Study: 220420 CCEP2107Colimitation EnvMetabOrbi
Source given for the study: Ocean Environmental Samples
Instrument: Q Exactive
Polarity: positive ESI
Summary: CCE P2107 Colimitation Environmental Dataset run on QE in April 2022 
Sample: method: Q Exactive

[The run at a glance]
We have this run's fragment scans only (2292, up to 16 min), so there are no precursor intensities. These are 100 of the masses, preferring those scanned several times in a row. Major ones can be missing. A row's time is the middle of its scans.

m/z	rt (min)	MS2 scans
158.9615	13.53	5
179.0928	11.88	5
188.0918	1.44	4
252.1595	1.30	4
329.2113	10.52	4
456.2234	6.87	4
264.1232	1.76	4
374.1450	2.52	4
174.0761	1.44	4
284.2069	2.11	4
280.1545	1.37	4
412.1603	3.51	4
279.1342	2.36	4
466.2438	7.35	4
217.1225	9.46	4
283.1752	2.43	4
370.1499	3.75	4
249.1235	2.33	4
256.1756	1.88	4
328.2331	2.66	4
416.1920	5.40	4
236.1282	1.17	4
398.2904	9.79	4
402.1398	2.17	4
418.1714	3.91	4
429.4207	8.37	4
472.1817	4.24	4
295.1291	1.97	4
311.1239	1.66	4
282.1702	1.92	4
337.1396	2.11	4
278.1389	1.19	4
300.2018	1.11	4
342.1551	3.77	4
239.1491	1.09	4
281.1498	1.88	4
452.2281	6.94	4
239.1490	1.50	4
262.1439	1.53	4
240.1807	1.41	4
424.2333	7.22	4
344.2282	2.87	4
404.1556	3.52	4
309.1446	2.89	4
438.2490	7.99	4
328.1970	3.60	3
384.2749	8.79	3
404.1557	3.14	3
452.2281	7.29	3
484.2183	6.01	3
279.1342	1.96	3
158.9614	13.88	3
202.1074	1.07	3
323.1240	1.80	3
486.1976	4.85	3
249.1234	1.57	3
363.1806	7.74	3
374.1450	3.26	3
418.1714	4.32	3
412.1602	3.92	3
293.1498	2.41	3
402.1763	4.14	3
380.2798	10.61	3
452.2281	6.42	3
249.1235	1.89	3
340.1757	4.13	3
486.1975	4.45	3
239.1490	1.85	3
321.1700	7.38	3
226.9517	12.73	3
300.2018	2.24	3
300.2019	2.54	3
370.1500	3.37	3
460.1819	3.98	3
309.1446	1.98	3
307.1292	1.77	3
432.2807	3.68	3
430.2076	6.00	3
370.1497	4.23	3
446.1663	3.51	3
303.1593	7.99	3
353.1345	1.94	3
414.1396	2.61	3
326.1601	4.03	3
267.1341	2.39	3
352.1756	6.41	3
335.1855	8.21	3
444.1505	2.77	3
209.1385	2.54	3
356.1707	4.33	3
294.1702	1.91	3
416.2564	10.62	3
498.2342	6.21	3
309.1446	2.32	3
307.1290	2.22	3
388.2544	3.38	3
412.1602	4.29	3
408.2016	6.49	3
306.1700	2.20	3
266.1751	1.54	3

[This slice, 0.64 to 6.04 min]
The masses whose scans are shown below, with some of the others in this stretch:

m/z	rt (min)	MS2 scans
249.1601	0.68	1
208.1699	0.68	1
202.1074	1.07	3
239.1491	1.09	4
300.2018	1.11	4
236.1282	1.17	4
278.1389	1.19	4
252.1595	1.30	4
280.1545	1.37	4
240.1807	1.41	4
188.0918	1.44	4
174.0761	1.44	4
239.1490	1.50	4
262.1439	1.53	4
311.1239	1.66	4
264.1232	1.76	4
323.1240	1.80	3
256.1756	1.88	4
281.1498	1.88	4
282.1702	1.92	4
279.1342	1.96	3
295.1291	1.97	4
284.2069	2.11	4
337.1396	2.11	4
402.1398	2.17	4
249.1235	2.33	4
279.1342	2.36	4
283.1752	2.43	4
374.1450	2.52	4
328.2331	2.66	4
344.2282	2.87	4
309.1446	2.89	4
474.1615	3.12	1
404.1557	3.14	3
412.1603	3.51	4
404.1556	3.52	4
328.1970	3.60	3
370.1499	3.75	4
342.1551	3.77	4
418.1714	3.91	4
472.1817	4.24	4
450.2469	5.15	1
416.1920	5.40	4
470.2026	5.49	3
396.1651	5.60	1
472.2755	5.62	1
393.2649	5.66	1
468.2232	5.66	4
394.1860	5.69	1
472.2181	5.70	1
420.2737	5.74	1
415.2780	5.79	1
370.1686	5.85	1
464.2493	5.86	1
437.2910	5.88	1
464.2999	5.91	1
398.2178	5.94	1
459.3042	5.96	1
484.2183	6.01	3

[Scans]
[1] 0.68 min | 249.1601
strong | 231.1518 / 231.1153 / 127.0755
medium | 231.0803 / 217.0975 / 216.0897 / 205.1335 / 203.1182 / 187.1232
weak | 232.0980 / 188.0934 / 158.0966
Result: Ion formula C14H21N2O2+; adduct and structure open. Another ion of the same compound would help confirm this.

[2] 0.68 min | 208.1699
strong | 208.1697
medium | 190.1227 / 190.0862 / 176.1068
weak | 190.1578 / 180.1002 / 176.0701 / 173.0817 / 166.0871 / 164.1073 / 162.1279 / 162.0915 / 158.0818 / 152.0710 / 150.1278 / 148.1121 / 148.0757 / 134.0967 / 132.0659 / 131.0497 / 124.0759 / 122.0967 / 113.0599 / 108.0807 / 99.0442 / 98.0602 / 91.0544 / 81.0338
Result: Neutral losses: C2H6O to 162.1279. By mass alone: 162.1279 C11H16N+, 150.1278 C10H16N+, 148.1121 C10H14N+, 134.0967 C9H12N+, 108.0807 C7H10N+, 91.0544 C7H7+.

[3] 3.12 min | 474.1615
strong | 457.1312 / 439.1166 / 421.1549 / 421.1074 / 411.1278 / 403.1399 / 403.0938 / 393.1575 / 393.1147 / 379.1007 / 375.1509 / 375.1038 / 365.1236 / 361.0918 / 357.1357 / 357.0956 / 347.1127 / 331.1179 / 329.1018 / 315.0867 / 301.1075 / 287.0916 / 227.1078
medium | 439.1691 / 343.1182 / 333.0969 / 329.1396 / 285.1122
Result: Ion formula C20H28NO12+; adduct and structure open.

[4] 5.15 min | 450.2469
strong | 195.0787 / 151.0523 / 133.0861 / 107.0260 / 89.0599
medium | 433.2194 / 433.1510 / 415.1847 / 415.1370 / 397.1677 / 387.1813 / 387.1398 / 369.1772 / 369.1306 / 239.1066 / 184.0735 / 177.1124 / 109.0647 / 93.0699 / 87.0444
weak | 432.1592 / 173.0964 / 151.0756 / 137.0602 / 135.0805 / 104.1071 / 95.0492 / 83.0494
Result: Ion formula C18H41ClNO9+; adduct and structure open. Estimated probability 0.98. Likely class: Organooxygen compounds.
Assigned peaks:
m/z 83.0494 C5H7O+
m/z 87.0444 C4H7O2+
m/z 89.0599 C4H9O2+
m/z 93.0699 C7H9+
m/z 107.0260 C4H8ClO+
m/z 109.0647 C7H9O+
m/z 133.0861 C6H13O3+
m/z 135.0805 C9H11O+
m/z 151.0523 C6H12ClO2+
m/z 151.0756 C9H11O2+
m/z 177.1124 C8H17O4+
m/z 195.0787 C8H16ClO3+
m/z 433.2194 C18H38ClO9+ (loss of NH3)

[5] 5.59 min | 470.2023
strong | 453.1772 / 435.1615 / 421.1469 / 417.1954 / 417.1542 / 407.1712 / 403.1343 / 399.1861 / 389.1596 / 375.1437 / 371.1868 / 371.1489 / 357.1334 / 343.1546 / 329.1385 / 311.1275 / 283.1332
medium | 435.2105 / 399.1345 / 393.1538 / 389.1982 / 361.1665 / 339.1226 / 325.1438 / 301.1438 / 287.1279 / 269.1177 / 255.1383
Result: Likely formula C22H28O10 ([M+NH4]+, ion C22H32NO10+). Estimated probability 0.93.
Assigned peaks:
m/z 255.1383 C17H19O2+
m/z 287.1279 C17H19O4+
m/z 301.1438 C18H21O4+
m/z 311.1275 C19H19O4+
m/z 325.1438 C20H21O4+
m/z 329.1385 C19H21O5+
m/z 339.1226 C20H19O5+
m/z 343.1546 C20H23O5+
m/z 357.1334 C20H21O6+
m/z 371.1489 C21H23O6+
m/z 375.1437 C20H23O7+
m/z 389.1596 C21H25O7+
m/z 393.1538 C20H25O8+ (loss of C2H7NO2)
m/z 407.1712 C21H27O8+ (loss of CH5NO2)
m/z 417.1542 C22H25O8+ (loss of 2 H2O + NH3)
m/z 453.1772 C22H29O10+ (loss of NH3)

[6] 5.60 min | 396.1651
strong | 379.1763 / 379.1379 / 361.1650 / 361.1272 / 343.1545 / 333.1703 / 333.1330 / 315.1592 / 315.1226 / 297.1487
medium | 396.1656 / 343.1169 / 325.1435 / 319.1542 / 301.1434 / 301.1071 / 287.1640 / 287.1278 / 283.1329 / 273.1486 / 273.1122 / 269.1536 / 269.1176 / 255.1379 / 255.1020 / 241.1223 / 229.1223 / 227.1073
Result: Likely formula C19H22O8 ([M+NH4]+, ion C19H26NO8+).

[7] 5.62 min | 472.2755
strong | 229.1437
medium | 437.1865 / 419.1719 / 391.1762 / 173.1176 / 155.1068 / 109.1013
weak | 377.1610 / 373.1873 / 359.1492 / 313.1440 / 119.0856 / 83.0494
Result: Ion formula probably C20H42NO11+. Estimated probability 0.67.
Assigned peaks:
m/z 109.1013 C8H13+
m/z 155.1068 C9H15O2+
m/z 173.1176 C9H17O3+
m/z 229.1437 C12H21O4+

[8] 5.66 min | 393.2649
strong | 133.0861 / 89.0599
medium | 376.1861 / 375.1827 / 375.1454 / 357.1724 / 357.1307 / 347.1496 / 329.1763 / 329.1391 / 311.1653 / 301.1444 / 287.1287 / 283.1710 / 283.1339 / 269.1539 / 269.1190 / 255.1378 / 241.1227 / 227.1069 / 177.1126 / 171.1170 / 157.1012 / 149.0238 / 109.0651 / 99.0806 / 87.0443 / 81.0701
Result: Ion formula probably C23H37O5+. Estimated probability 0.70.
Assigned peaks:
m/z 81.0701 C6H9+
m/z 87.0443 C4H7O2+
m/z 99.0806 C6H11O+
m/z 109.0651 C7H9O+
m/z 149.0238 C8H5O3+
m/z 157.1012 C12H13+
m/z 171.1170 C13H15+

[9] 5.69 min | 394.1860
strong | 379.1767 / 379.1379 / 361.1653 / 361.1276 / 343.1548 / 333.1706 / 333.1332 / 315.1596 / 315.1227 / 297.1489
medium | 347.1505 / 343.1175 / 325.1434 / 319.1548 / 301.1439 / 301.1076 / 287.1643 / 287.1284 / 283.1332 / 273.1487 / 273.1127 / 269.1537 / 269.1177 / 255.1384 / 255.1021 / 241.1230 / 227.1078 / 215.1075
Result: Ion formula probably C20H28NO7+. Estimated probability 0.80.
Assigned peaks:
m/z 215.1075 C14H15O2+
m/z 227.1078 C15H15O2+
m/z 241.1230 C16H17O2+
m/z 255.1384 C17H19O2+
m/z 269.1177 C17H17O3+
m/z 269.1537 C18H21O2+
m/z 273.1127 C16H17O4+
m/z 273.1487 C17H21O3+
m/z 283.1332 C18H19O3+
m/z 287.1284 C17H19O4+
m/z 287.1643 C18H23O3+
m/z 297.1489 C19H21O3+
m/z 301.1076 C17H17O5+
m/z 301.1439 C18H21O4+ (loss of C2H7NO3)
m/z 315.1227 C18H19O5+
m/z 315.1596 C19H23O4+ (loss of CH5NO3)
m/z 319.1548 C18H23O5+ (loss of C2H5NO2)
m/z 333.1332 C18H21O6+ (loss of C2H7NO)
m/z 333.1706 C19H25O5+ (loss of CH3NO2)

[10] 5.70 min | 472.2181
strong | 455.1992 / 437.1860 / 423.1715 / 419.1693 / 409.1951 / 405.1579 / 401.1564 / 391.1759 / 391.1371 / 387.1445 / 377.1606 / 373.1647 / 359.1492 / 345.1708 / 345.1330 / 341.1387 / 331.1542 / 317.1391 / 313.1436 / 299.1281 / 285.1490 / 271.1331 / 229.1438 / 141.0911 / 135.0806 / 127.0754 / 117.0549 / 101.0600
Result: Ion formula C22H34NO10+; adduct and structure open. Estimated probability 0.97.
Assigned peaks:
m/z 101.0600 C5H9O2+
m/z 117.0549 C5H9O3+
m/z 127.0754 C7H11O2+
m/z 135.0806 C9H11O+
m/z 141.0911 C8H13O2+
m/z 229.1438 C12H21O4+
m/z 313.1436 C19H21O4+
m/z 331.1542 C19H23O5+
m/z 341.1387 C20H21O5+
m/z 345.1330 C19H21O6+
m/z 345.1708 C20H25O5+
m/z 359.1492 C20H23O6+
m/z 373.1647 C21H25O6+
m/z 377.1606 C20H25O7+
m/z 387.1445 C21H23O7+
m/z 391.1759 C21H27O7+
m/z 419.1693 C22H27O8+ (loss of 2 H2O + NH3)

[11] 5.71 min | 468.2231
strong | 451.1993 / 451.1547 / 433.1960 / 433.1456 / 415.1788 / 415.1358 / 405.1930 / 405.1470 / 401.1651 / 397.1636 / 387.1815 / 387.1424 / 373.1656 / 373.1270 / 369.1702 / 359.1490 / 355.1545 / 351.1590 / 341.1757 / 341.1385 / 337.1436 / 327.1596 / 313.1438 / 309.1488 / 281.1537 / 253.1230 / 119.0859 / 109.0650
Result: Likely formula C23H30O9 ([M+NH4]+, ion C23H34NO9+).

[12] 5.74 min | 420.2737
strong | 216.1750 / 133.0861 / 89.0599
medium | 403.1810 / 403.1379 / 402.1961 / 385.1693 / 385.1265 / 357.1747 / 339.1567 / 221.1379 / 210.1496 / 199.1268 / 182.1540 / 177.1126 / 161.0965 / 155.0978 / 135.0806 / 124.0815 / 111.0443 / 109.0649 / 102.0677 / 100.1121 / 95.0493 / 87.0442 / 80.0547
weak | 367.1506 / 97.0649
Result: By mass alone: 135.0806 C9H11O+, 133.0861 C6H13O3+, 111.0443 C6H7O2+, 109.0649 C7H9O+, 100.1121 C6H14N+, 95.0493 C6H7O+, 89.0599 C4H9O2+, 87.0442 C4H7O2+. Often a marker: 133.0861 (polyethylene glycol unit), 89.0599 (polyethylene glycol unit); isomers are possible. Formula candidates: C24H38NO5+, score 0.18.

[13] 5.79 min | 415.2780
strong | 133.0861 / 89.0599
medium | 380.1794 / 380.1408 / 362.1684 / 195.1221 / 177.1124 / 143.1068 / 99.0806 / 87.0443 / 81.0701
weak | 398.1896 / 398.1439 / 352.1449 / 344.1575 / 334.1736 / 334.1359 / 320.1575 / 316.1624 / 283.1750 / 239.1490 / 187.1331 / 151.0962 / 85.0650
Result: By mass alone: 143.1068 C8H15O2+, 133.0861 C6H13O3+, 99.0806 C6H11O+, 89.0599 C4H9O2+, 87.0443 C4H7O2+, 81.0701 C6H9+. Often a marker: 133.0861 (polyethylene glycol unit), 89.0599 (polyethylene glycol unit); isomers are possible.

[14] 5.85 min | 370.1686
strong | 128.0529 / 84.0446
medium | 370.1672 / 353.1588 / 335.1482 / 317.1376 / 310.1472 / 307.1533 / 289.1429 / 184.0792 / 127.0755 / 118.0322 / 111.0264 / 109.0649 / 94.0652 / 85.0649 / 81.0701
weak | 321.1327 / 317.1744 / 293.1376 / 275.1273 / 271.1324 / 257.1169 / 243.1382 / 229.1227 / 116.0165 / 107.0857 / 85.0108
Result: Likely formula C18H27NO5S ([M+H]+, ion C18H28NO5S+). Estimated probability 0.80.
Assigned peaks:
m/z 81.0701 C6H9+
m/z 84.0446 C4H6NO+
m/z 85.0649 C5H9O+
m/z 94.0652 C6H8N+
m/z 109.0649 C7H9O+
m/z 111.0264 C6H7S+
m/z 116.0165 C4H6NOS+
m/z 118.0322 C4H8NOS+
m/z 127.0755 C7H11O2+
m/z 128.0529 C6H10NS+
m/z 184.0792 C9H14NOS+
m/z 275.1273 C16H19O4+
m/z 289.1429 C17H21O4+
m/z 310.1472 C16H24NO3S+ (loss of C2H4O2)
m/z 370.1672 precursor

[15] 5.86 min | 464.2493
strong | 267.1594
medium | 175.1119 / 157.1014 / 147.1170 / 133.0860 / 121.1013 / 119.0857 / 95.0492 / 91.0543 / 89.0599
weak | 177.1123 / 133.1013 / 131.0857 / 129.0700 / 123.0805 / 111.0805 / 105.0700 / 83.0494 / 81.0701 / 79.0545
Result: Likely formula C21H34O10 ([M+NH4]+, ion C21H38NO10+). Estimated probability 0.88.
Assigned peaks:
m/z 89.0599 C4H9O2+
m/z 91.0543 C7H7+
m/z 95.0492 C6H7O+
m/z 119.0857 C9H11+
m/z 121.1013 C9H13+
m/z 129.0700 C10H9+
m/z 133.0860 C6H13O3+
m/z 133.1013 C10H13+
m/z 147.1170 C11H15+
m/z 157.1014 C12H13+
m/z 175.1119 C12H15O+
m/z 267.1594 C15H23O4+

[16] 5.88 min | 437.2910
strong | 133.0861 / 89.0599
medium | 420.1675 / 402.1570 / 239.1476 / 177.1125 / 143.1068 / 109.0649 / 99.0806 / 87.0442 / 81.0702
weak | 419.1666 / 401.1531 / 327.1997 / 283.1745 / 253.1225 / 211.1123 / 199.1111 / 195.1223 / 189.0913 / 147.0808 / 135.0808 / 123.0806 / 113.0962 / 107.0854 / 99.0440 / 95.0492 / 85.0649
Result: By mass alone: 143.1068 C8H15O2+, 133.0861 C6H13O3+, 109.0649 C7H9O+, 99.0806 C6H11O+, 89.0599 C4H9O2+, 87.0442 C4H7O2+, 81.0702 C6H9+. Often a marker: 133.0861 (polyethylene glycol unit), 89.0599 (polyethylene glycol unit); isomers are possible. Formula candidates: C25H41O6+, score 0.30.

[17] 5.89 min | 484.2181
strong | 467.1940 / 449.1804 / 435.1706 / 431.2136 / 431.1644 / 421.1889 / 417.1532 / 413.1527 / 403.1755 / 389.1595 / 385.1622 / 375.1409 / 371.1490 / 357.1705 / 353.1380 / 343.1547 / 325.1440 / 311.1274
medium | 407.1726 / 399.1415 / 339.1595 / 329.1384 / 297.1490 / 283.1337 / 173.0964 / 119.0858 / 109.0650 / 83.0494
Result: Likely formula C23H30O10 ([M+NH4]+, ion C23H34NO10+). Estimated probability 0.88.
Assigned peaks:
m/z 83.0494 C5H7O+
m/z 109.0650 C7H9O+
m/z 119.0858 C9H11+
m/z 173.0964 C12H13O+
m/z 325.1440 C20H21O4+
m/z 339.1595 C21H23O4+
m/z 343.1547 C20H23O5+
m/z 353.1380 C21H21O5+
m/z 357.1705 C21H25O5+
m/z 371.1490 C21H23O6+
m/z 389.1595 C21H25O7+
m/z 403.1755 C22H27O7+
m/z 449.1804 C23H29O9+ (loss of H2O + NH3)

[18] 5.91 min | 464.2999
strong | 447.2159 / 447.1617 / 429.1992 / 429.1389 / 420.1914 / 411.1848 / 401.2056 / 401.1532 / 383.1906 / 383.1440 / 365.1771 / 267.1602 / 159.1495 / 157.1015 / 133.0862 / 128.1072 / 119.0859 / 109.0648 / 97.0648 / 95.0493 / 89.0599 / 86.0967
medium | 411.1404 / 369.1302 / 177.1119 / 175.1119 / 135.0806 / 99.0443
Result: By mass alone: 159.1495 C8H19N2O+, 157.1015 C12H13+, 135.0806 C9H11O+, 133.0862 C6H13O3+, 128.1072 C7H14NO+, 119.0859 C9H11+, 109.0648 C7H9O+, 99.0443 C5H7O2+, 97.0648 C6H9O+, 95.0493 C6H7O+, 89.0599 C4H9O2+, 86.0967 C5H12N+. Often a marker: 133.0862 (polyethylene glycol unit), 89.0599 (polyethylene glycol unit); isomers are possible.

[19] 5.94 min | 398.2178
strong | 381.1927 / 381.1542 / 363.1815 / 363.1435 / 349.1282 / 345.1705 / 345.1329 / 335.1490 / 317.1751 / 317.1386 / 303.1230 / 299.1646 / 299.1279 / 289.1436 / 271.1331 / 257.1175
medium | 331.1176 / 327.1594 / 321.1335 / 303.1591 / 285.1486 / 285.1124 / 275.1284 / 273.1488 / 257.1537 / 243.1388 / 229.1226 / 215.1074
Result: Likely formula C20H28O7 ([M+NH4]+, ion C20H32NO7+). Estimated probability 0.99.
Assigned peaks:
m/z 215.1074 C14H15O2+
m/z 257.1537 C17H21O2+
m/z 271.1331 C17H19O3+
m/z 273.1488 C17H21O3+
m/z 285.1124 C17H17O4+
m/z 285.1486 C18H21O3+
m/z 289.1436 C17H21O4+
m/z 299.1279 C18H19O4+
m/z 299.1646 C19H23O3+
m/z 303.1230 C17H19O5+
m/z 303.1591 C18H23O4+
m/z 317.1386 C18H21O5+
m/z 317.1751 C19H25O4+
m/z 321.1335 C17H21O6+
m/z 327.1594 C20H23O4+
m/z 335.1490 C18H23O6+
m/z 345.1705 C20H25O5+ (loss of 2 H2O + NH3)
m/z 363.1815 C20H27O6+ (loss of H2O + NH3)

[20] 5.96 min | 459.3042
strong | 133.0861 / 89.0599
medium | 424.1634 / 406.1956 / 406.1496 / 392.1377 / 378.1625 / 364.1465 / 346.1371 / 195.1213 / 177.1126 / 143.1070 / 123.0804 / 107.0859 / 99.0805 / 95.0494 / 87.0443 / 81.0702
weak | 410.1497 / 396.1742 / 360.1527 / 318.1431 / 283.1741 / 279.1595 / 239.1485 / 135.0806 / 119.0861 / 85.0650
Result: By mass alone: 143.1070 C8H15O2+, 133.0861 C6H13O3+, 123.0804 C8H11O+, 107.0859 C8H11+, 99.0805 C6H11O+, 95.0494 C6H7O+, 89.0599 C4H9O2+, 87.0443 C4H7O2+, 81.0702 C6H9+. Often a marker: 133.0861 (polyethylene glycol unit), 89.0599 (polyethylene glycol unit); isomers are possible.

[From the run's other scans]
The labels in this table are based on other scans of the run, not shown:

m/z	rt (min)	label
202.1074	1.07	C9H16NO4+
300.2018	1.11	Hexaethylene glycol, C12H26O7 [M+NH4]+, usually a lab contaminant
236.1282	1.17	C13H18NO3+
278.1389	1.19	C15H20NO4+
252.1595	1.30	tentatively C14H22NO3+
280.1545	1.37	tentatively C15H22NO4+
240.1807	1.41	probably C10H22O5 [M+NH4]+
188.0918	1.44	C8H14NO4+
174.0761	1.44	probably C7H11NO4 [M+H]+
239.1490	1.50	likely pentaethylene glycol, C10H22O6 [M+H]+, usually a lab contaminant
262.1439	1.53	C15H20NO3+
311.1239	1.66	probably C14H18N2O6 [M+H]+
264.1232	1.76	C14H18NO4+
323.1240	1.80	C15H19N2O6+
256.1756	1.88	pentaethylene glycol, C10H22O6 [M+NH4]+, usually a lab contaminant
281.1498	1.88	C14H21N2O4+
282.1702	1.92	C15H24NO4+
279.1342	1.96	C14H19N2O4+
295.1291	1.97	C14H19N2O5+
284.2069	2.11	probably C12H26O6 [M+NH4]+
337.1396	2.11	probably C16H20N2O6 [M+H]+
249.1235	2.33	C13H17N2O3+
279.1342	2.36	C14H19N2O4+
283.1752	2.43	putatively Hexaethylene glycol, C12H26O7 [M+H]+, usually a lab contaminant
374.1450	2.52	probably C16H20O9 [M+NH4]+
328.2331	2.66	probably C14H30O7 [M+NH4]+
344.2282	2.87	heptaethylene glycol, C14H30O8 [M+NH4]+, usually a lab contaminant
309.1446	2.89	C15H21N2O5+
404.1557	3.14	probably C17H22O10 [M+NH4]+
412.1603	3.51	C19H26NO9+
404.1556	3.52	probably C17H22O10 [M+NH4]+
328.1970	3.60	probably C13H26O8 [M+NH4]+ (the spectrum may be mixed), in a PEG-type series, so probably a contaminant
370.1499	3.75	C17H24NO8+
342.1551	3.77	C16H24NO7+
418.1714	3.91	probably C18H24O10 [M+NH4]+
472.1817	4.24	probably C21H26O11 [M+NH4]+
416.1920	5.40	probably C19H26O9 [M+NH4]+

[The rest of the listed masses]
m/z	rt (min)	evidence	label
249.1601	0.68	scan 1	probably C14H21N2O2+
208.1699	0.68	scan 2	unassigned
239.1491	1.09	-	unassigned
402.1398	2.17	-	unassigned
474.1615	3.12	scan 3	probably C20H28NO12+
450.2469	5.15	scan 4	C18H41ClNO9+
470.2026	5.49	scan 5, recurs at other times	probably C22H28O10 [M+NH4]+ (perhaps background, or a peak's tail)
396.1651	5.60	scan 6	probably C19H22O8 [M+NH4]+
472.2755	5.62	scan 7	tentatively C20H42NO11+
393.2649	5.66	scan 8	tentatively C23H37O5+, in a PEG-type series, so probably a contaminant
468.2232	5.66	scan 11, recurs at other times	probably C23H30O9 [M+NH4]+ (perhaps background, or a peak's tail)
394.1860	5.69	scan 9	tentatively C20H28NO7+
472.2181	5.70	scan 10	C22H34NO10+
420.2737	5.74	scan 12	unassigned
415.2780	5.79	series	likely a PEG-type polymer or detergent, one of a series with steps of C2H4O
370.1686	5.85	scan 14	probably C18H27NO5S [M+H]+
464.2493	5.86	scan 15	probably C21H34O10 [M+NH4]+
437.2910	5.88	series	likely a PEG-type polymer or detergent, one of a series with steps of C2H4O
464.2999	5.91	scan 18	unassigned
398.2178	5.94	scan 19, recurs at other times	probably C20H28O7 [M+NH4]+ (perhaps background, or a peak's tail)
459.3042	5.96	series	likely a PEG-type polymer or detergent, one of a series with steps of C2H4O
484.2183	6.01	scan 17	probably C23H30O10 [M+NH4]+